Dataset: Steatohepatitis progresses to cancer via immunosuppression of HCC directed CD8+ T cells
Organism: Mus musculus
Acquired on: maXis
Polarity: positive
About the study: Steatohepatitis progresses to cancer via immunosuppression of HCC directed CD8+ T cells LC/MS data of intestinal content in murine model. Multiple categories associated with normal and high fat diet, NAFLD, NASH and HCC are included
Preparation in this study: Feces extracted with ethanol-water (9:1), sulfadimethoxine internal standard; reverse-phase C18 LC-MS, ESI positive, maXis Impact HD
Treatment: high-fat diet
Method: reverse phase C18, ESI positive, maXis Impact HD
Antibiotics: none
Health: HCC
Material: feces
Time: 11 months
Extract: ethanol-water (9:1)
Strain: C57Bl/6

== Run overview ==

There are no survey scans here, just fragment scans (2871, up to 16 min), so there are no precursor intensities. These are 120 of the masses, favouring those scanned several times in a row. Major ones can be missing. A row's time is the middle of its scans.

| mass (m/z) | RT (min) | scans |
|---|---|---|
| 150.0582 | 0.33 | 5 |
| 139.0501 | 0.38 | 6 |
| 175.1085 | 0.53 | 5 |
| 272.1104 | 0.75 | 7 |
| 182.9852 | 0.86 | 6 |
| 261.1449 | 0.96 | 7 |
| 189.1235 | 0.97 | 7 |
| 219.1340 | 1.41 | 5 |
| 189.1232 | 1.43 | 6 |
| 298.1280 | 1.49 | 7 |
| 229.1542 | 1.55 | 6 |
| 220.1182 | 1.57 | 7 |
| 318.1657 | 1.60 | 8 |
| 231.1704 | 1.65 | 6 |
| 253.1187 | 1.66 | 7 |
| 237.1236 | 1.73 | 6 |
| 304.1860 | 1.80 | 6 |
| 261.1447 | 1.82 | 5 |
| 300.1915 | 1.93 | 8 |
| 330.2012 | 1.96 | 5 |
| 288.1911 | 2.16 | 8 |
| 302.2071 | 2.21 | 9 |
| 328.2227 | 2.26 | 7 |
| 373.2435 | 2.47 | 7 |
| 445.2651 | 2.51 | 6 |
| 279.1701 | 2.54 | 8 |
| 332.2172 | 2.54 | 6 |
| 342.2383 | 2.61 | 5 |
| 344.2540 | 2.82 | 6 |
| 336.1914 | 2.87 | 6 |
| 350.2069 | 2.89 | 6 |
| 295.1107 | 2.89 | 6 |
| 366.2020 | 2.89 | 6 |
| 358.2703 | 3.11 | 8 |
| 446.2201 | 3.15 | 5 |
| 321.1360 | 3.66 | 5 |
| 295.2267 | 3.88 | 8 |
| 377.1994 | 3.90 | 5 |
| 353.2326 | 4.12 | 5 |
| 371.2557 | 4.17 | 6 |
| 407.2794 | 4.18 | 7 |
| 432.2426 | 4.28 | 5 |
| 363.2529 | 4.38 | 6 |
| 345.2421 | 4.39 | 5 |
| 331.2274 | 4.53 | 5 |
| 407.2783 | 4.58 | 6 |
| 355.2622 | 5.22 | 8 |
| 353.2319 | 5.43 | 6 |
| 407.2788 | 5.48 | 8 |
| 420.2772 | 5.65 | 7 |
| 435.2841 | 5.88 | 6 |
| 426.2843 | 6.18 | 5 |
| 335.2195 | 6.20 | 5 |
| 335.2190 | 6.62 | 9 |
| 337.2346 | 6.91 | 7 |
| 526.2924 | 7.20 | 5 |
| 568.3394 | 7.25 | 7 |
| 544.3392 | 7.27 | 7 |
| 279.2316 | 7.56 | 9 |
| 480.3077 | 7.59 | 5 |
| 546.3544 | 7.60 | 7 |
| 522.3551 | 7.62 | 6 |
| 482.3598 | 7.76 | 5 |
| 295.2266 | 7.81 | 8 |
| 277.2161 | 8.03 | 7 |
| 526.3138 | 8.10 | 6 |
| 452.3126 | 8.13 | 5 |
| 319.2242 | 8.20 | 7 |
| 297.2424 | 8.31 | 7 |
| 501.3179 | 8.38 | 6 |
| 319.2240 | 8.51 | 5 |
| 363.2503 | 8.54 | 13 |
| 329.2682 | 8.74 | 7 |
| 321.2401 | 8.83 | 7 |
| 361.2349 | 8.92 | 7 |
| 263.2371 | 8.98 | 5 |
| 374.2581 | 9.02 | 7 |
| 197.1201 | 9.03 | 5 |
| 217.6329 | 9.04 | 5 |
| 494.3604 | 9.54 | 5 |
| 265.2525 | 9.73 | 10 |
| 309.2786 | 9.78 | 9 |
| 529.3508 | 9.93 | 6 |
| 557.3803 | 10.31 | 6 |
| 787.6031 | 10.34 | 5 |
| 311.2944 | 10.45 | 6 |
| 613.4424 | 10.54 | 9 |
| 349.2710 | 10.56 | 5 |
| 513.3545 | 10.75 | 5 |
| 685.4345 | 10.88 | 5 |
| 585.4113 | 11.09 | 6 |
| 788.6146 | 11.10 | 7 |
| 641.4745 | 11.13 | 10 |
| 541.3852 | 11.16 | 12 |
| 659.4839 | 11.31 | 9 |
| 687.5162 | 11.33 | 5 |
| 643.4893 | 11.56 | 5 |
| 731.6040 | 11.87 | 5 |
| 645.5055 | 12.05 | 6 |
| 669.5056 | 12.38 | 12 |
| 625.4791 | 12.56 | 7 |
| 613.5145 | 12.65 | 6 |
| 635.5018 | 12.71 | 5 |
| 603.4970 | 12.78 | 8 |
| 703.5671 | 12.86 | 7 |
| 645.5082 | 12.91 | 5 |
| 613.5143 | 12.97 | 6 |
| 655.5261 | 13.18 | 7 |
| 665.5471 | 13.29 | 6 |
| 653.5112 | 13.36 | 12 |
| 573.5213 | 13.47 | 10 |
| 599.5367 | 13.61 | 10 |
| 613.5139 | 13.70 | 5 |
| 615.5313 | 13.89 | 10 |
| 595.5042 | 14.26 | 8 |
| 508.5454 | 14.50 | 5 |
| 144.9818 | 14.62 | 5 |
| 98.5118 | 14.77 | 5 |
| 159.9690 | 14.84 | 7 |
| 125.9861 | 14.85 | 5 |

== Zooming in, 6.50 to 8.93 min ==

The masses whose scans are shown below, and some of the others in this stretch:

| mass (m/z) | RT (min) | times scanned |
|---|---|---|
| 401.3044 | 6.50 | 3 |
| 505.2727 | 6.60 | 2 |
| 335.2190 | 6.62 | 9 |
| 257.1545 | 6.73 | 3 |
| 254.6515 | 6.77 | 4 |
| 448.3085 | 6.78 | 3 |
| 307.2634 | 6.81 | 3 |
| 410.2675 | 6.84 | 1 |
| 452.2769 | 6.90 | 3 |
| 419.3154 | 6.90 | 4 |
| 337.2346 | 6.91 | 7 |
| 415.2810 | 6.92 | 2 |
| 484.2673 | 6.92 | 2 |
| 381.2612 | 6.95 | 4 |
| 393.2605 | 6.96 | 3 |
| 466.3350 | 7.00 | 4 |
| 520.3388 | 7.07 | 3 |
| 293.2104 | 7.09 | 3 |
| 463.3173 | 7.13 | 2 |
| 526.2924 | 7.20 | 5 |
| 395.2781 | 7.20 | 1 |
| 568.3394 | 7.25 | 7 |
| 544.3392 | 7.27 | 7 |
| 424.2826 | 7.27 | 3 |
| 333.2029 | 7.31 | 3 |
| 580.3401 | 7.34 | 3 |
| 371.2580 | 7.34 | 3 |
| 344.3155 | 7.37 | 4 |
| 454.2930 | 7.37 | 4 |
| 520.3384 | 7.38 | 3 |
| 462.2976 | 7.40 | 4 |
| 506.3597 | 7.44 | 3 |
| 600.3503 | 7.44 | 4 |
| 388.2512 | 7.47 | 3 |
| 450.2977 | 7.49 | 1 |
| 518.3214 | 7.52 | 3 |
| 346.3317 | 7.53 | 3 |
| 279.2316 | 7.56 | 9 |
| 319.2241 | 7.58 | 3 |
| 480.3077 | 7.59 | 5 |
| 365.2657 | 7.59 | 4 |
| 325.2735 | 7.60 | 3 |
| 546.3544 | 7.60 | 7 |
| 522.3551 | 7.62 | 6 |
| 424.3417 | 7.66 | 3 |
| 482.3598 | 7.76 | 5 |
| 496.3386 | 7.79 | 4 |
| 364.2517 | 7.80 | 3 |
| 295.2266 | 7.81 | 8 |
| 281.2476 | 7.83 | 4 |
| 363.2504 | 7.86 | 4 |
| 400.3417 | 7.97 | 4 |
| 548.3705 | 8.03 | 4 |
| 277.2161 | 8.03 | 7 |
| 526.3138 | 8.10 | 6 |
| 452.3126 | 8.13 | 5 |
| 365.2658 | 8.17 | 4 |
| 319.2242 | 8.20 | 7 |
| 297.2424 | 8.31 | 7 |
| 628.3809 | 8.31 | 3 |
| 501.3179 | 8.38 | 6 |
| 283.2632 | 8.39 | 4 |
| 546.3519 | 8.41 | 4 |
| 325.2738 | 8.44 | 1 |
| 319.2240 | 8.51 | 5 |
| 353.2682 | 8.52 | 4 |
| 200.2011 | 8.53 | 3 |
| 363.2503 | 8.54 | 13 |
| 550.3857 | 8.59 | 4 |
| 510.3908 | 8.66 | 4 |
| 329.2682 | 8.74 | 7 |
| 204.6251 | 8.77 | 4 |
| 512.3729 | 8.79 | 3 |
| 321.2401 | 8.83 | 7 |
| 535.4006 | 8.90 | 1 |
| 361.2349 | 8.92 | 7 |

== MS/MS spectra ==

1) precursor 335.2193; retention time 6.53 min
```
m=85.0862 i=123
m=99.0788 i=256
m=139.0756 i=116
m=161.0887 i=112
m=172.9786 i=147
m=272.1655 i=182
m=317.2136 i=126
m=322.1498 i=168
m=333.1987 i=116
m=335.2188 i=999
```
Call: Tentative composition C18H32NaO4+. This spectrum alone may not be enough to confirm it.

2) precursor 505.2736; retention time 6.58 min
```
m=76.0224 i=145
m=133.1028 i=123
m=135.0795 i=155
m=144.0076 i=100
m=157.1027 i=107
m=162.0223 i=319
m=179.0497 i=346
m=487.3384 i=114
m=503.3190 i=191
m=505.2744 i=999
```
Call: Formula: undetermined. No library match.

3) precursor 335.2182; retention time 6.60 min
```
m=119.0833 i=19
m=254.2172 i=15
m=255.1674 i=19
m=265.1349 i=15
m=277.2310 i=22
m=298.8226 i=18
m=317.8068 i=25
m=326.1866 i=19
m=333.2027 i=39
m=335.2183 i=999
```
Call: Tentative composition C18H32NaO4+. This spectrum alone may not be enough to confirm it.

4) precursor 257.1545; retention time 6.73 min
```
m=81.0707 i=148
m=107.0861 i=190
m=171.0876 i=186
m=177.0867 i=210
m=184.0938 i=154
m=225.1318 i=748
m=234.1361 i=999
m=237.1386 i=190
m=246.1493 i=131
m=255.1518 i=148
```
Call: Formula: undetermined. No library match.

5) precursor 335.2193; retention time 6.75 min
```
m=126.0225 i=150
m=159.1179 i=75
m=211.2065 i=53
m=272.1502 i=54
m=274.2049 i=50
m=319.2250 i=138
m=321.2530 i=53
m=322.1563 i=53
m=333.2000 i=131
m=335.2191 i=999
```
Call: Tentative composition C18H32NaO4+.

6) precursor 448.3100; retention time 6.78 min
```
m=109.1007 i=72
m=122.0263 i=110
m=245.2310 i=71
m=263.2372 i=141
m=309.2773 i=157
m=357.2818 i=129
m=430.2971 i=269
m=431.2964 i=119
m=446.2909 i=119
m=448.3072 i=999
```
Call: Tentative composition C23H46NO5S+. A better scan would help confirm this.

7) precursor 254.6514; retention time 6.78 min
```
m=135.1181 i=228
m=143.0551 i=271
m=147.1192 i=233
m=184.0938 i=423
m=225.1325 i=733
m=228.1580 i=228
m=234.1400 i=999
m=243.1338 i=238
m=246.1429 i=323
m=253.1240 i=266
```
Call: Formula: undetermined. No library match.

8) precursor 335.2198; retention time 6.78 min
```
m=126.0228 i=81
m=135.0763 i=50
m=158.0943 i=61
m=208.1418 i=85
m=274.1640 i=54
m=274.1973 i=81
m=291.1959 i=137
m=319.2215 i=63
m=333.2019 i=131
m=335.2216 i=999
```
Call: Formula: undetermined. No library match.

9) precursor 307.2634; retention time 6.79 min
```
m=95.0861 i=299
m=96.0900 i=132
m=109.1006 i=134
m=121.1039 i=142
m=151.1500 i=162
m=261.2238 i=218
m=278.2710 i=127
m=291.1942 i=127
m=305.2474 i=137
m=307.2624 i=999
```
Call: Composition C20H35O2+; not identified further.

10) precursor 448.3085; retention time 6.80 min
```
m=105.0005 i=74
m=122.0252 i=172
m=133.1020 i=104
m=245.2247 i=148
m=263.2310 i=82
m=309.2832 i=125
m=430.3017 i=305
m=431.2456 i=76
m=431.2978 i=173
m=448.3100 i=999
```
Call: Formula: undetermined. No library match.

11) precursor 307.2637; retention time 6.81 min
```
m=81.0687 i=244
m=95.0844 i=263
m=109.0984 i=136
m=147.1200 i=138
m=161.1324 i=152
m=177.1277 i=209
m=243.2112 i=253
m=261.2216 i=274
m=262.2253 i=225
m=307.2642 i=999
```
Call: Mass differences fit C2H6O to 261.2216. By mass alone: 161.1324 C12H17+. Formula: undetermined. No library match.

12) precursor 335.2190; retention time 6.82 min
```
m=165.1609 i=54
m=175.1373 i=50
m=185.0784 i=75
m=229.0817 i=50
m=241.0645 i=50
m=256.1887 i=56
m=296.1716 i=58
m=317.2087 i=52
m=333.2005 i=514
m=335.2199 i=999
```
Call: Tentative composition C18H32NaO4+.

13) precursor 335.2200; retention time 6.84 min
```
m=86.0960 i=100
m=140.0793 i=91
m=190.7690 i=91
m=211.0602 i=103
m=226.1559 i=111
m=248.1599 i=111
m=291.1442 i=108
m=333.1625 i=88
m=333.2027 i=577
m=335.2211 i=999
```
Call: By mass alone: 86.0960 C5H12N+. Formula: undetermined. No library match.

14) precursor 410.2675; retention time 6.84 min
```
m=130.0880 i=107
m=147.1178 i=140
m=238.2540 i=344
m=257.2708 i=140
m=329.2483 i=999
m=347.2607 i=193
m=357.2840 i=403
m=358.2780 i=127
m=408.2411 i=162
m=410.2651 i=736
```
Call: Tentative composition C19H41NO6P+. A better scan would help confirm this.

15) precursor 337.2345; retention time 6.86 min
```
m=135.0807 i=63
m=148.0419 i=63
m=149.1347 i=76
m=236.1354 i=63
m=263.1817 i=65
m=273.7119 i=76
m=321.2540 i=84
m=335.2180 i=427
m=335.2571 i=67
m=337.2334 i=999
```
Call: Tentative composition C18H34NaO4+.

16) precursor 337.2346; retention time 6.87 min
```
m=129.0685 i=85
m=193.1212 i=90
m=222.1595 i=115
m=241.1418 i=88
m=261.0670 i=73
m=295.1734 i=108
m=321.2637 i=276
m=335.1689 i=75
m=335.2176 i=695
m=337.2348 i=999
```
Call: Tentative composition C18H34NaO4+.

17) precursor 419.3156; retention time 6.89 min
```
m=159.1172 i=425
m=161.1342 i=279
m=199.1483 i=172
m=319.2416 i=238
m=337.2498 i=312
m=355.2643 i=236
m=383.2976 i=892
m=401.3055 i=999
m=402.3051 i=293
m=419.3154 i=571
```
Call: Composition C26H43O4+; not identified further. A better scan would help confirm this.

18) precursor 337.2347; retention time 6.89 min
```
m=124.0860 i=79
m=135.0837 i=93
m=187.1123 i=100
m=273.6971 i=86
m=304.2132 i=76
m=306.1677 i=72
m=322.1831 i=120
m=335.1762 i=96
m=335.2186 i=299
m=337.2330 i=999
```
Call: By mass alone: 124.0860 C6H10N3+. Formula: undetermined. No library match.

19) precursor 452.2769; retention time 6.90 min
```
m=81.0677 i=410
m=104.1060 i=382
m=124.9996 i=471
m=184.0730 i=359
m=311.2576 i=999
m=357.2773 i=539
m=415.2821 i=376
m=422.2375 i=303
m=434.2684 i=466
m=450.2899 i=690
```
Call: Tentative composition C21H43NO7P+.

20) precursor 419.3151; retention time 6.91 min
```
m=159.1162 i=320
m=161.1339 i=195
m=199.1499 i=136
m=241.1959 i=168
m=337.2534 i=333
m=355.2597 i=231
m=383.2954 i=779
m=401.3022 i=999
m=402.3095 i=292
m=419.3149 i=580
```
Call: Composition C26H43O4+; not identified further. A better scan would help confirm this.

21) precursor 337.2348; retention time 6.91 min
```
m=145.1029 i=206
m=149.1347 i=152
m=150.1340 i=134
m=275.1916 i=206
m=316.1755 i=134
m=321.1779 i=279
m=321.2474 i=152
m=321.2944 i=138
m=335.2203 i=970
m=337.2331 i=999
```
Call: Tentative composition C18H34NaO4+. This spectrum alone may not be enough to confirm it.

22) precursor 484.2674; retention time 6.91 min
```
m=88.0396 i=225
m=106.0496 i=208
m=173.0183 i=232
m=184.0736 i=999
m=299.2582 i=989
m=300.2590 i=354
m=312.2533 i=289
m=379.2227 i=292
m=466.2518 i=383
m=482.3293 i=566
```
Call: A weak lead: LPS 15:0, C21H42NO9P, [M+H]+. (p = 0.61).
Annotated peaks:
  88.0396 = C3H6NO2+
  106.0496 = C3H8NO3+
  184.0736 = C5H15NO4P+
  299.2582 = C18H35O3+
  312.2533 = C18H34NO3+
  379.2227 = C18H36O6P+

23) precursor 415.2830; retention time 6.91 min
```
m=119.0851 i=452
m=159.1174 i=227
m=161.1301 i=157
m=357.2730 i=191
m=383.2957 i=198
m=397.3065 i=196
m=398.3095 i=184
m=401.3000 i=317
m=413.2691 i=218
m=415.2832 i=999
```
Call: By mass alone: 119.0851 C9H11+. Formula: undetermined. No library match.

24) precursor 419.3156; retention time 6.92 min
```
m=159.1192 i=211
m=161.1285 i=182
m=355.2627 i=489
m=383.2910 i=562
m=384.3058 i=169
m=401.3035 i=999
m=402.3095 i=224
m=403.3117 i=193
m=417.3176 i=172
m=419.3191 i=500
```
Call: Mass differences fit H2O to 401.3035. Formula: undetermined. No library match.

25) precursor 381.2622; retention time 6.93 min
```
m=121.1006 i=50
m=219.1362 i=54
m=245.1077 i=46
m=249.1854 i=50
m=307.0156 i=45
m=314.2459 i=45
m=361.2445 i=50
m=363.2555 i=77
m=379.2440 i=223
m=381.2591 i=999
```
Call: By mass alone: 121.1006 C9H13+. Formula: undetermined. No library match.

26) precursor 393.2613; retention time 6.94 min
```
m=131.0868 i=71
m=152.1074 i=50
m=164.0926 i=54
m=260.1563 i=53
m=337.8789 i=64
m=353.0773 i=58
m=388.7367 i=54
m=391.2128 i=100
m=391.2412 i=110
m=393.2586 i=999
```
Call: Tentative composition C21H38NaO5+. A better scan would help confirm this.

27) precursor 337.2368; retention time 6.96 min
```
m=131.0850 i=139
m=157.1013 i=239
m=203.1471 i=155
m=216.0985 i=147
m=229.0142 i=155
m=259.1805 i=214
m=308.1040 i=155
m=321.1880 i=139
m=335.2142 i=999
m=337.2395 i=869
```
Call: By mass alone: 131.0850 C10H11+. Formula: undetermined. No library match.

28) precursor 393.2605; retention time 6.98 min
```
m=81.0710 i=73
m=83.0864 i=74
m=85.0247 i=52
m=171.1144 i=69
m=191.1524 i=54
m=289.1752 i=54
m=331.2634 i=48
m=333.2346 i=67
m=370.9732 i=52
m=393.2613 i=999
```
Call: Tentative composition C21H38NaO5+. A better scan would help confirm this.

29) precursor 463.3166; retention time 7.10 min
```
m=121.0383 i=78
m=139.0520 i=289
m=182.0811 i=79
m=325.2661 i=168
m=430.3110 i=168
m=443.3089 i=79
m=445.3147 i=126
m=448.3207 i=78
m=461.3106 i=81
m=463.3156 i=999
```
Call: Mass differences fit HF to 443.3089. Formula: undetermined. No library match.

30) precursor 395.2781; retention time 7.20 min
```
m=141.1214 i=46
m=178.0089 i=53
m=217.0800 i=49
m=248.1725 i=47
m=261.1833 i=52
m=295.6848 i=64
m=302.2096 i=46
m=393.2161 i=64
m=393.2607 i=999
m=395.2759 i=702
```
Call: Candidate ion formulas, none certain: C23H39O5+, score 0.57. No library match.

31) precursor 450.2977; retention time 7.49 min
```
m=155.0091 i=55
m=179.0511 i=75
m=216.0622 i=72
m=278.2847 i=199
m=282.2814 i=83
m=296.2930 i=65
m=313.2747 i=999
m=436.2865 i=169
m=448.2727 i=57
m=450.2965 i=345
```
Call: Tentative composition C22H45NO6P+. A better scan would help confirm this.

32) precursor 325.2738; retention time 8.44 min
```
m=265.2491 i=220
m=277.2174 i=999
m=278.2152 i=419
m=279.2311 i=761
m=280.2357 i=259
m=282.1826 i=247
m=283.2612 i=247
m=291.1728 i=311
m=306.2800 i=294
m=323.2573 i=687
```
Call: Mass differences fit C2H6O to 279.2311. Formula: undetermined. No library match.

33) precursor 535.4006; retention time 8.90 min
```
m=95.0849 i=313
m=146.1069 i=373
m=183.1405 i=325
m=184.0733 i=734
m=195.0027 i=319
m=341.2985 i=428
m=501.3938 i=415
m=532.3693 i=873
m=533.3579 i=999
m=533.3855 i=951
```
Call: By mass alone: 95.0849 C7H11+. Formula: undetermined. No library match.

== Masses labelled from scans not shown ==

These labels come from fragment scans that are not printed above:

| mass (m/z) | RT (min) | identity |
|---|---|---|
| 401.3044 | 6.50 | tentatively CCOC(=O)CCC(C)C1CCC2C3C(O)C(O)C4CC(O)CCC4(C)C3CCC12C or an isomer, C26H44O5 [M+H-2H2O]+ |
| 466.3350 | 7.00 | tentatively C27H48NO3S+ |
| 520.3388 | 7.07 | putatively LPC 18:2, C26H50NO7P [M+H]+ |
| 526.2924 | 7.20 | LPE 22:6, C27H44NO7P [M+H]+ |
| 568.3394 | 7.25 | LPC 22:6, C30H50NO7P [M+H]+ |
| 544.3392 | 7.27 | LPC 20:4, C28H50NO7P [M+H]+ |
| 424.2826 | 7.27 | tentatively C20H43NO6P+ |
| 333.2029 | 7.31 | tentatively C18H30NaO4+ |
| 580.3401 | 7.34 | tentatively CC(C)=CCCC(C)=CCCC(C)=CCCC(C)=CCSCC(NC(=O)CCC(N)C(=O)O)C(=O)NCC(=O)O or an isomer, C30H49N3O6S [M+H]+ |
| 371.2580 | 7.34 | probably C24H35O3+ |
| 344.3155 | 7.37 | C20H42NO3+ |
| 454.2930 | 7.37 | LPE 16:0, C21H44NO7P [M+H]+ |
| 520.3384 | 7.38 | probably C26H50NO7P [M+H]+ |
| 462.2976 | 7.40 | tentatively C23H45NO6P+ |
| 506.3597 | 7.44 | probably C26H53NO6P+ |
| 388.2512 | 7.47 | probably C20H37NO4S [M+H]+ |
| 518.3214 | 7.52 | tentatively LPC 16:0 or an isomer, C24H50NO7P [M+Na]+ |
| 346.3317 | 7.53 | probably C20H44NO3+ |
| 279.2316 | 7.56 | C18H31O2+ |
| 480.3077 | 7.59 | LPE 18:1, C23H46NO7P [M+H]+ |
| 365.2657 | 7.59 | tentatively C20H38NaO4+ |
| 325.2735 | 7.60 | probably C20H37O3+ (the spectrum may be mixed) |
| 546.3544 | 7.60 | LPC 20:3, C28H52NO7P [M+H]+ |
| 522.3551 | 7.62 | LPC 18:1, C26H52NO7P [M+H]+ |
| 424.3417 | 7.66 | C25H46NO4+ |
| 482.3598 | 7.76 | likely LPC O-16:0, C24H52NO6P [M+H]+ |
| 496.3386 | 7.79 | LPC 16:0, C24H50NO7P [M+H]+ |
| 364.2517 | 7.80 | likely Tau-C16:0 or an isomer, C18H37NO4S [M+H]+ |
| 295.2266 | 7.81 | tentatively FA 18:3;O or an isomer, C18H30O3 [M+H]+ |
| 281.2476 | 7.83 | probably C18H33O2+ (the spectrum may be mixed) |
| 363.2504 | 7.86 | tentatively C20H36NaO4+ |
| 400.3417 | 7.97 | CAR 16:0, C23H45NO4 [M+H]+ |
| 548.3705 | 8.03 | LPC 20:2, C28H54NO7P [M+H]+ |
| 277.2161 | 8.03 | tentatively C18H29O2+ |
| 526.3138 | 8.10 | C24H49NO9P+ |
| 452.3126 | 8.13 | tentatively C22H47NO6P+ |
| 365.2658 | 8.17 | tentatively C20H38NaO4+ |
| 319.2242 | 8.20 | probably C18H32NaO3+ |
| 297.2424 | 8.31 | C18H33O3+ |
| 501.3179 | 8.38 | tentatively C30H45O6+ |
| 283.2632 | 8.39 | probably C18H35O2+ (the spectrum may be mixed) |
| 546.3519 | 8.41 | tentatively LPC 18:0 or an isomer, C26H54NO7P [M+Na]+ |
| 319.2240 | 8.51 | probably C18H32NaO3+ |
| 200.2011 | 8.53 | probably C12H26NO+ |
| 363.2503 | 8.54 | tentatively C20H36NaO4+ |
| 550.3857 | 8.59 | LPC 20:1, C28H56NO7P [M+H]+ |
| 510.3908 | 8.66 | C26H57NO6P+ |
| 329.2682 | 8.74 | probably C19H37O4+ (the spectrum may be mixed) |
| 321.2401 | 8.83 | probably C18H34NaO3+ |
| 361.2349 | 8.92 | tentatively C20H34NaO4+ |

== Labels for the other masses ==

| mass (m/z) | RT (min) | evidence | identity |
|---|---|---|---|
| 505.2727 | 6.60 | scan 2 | unknown |
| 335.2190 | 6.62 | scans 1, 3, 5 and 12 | tentatively C18H32NaO4+ |
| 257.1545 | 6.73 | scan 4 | unknown |
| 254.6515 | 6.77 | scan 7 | unknown |
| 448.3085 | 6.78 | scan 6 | tentatively C23H46NO5S+ |
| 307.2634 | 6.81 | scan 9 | probably C20H35O2+ |
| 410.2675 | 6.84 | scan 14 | tentatively C19H41NO6P+ |
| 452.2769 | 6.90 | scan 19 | tentatively C21H43NO7P+ |
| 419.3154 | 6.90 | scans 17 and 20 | probably C26H43O4+ |
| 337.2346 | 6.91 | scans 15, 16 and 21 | tentatively C18H34NaO4+ |
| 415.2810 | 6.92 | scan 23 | unknown |
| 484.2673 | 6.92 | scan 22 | tentatively LPS 15:0, C21H42NO9P [M+H]+ |
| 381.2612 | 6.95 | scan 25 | unknown |
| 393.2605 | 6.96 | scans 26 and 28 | tentatively C21H38NaO5+ |
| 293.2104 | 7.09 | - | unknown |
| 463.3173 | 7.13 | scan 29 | unknown |
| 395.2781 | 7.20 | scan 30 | unknown |
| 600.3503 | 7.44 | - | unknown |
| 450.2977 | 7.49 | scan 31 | tentatively C22H45NO6P+ |
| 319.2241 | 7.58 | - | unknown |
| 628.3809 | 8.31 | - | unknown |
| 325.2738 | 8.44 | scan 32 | unknown |
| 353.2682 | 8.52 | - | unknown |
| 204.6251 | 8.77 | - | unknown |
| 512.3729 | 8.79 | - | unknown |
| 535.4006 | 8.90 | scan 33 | unknown |